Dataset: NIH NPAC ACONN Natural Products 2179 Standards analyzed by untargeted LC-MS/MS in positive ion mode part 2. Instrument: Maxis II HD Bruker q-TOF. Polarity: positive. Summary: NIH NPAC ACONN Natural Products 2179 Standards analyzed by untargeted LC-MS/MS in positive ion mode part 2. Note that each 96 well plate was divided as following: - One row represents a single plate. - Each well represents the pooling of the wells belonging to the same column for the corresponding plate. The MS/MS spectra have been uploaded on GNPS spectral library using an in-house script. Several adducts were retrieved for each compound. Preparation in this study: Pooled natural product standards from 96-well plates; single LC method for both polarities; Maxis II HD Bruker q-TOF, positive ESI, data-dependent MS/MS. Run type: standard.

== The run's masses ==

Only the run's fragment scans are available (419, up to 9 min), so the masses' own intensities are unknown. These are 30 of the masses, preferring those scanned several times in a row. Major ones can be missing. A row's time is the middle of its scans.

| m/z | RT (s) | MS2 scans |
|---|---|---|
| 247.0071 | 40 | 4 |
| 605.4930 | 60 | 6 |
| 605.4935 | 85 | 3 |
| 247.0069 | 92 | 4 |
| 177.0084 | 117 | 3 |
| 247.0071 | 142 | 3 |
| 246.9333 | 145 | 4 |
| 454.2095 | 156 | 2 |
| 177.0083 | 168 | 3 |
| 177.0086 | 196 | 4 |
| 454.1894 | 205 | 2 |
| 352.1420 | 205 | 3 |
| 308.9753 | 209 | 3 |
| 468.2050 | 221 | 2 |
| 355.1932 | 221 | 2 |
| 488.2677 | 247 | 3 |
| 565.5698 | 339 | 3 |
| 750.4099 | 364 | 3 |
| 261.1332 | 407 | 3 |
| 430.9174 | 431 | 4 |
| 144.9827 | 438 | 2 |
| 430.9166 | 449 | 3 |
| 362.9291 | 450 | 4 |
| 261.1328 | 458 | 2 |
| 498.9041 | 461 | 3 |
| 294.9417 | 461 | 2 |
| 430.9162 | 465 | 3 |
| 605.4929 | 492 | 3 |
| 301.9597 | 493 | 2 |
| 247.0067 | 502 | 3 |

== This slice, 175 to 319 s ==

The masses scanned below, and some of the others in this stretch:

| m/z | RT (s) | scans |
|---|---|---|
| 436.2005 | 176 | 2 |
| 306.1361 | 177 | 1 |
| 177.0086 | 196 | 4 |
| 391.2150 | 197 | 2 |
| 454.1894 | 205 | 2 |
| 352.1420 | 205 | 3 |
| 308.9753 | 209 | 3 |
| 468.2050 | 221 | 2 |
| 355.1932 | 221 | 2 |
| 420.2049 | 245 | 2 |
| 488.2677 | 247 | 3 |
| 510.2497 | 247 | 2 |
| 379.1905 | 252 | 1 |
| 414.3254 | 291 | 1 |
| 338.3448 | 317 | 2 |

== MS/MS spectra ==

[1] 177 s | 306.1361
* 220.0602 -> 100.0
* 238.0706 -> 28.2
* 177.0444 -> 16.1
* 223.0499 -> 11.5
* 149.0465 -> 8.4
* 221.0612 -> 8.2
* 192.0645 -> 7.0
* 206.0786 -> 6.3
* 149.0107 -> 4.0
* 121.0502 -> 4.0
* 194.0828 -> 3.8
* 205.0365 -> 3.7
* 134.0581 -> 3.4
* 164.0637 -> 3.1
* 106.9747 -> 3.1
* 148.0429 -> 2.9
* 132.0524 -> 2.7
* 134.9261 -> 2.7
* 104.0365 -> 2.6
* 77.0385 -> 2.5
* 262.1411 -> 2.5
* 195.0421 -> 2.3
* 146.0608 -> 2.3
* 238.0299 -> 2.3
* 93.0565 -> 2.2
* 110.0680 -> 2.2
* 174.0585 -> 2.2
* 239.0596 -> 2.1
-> Likely formula C16H19NO5 ([M+H]+, ion C16H20NO5+).
Possible structures for C16H19NO5 [M+H]+ (probability):
0.44 Duricaulic acid, COc1c(C)c(OCC=C(C)C)c2c(c1C(=O)O)CNC2=O
0.03 COc1c(C)c(OCC=C(C)C)c2c(c1C(=O)O)C(=O)NC2 (in silico)
0.03 COc1c(C)c(OCC=C(C)C)cc2c1C(=O)NC2C(=O)O (in silico)
0.50 not listed

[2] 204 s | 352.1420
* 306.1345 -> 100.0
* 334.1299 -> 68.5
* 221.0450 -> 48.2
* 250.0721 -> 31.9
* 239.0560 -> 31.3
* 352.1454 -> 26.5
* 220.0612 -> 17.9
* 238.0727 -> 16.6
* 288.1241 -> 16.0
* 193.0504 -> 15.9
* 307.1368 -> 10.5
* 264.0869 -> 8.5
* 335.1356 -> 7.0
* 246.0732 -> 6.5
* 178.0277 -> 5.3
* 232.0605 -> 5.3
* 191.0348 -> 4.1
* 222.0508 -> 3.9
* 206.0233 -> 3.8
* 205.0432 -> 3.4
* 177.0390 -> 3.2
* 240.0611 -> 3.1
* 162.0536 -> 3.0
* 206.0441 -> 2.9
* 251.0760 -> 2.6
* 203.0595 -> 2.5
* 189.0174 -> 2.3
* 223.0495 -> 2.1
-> Likely formula C17H21NO7 ([M+H]+, ion C17H22NO7+).

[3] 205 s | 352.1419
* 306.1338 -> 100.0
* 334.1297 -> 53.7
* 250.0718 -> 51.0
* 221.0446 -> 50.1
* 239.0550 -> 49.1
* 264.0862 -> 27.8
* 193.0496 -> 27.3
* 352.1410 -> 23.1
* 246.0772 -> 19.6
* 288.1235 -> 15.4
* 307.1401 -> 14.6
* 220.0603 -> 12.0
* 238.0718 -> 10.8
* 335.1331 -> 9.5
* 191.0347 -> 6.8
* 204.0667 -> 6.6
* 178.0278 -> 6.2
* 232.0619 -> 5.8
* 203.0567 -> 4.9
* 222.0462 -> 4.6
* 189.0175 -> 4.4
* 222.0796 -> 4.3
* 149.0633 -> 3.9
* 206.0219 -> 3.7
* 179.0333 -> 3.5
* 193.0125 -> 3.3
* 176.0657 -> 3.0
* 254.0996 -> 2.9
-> Likely formula C17H21NO7 ([M+H]+, ion C17H22NO7+). Likely class: Carboxylic acids and derivatives.

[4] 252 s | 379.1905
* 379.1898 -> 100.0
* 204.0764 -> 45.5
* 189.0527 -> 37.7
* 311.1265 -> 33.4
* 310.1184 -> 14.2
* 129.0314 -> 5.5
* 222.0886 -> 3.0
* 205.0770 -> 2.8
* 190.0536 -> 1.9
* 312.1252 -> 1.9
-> COc1cc(CCc2ccc(OCC=C(C)C)cc2)cc(OC)c1OC; C22H28O4, [M+Na]+. No standard was run.
Possible structures for C22H28O4 [M+Na]+ (probability):
1.00 COc1cc(CCc2ccc(OCC=C(C)C)cc2)cc(OC)c1OC
0.00 not listed

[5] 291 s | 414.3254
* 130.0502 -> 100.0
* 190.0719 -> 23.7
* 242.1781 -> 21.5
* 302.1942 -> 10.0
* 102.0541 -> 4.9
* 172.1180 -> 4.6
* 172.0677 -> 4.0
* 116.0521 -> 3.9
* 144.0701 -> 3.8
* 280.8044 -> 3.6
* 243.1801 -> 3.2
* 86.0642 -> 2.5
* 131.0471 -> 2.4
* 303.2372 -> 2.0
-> Likely formula C23H43NO5 ([M+H]+, ion C23H44NO5+).

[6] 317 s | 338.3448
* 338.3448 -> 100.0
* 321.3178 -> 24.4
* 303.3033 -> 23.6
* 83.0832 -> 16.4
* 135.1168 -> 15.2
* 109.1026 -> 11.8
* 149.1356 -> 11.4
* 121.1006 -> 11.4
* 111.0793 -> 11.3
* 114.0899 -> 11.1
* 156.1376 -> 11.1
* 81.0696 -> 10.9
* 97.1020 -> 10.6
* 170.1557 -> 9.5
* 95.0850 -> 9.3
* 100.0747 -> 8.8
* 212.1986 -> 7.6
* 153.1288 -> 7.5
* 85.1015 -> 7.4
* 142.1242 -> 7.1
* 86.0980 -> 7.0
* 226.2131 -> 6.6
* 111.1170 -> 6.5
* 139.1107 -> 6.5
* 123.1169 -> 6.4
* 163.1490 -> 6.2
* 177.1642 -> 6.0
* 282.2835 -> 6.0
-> Likely formula C22H43NO ([M+H]+, ion C22H44NO+).

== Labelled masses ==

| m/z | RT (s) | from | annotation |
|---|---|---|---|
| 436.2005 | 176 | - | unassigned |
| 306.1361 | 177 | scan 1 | probably C16H19NO5 [M+H]+ |
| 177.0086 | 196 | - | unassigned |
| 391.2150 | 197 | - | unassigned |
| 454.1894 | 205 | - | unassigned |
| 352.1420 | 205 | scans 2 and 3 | probably C17H21NO7 [M+H]+ |
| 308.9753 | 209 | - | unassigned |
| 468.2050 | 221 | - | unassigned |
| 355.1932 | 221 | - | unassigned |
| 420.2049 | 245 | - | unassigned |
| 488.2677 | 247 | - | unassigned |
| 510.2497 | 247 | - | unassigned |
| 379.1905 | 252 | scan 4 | COc1cc(CCc2ccc(OCC=C(C)C)cc2)cc(OC)c1OC, C22H28O4 [M+Na]+ |
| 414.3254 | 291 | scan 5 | probably C23H43NO5 [M+H]+ |
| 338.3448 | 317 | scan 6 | probably C22H43NO [M+H]+ |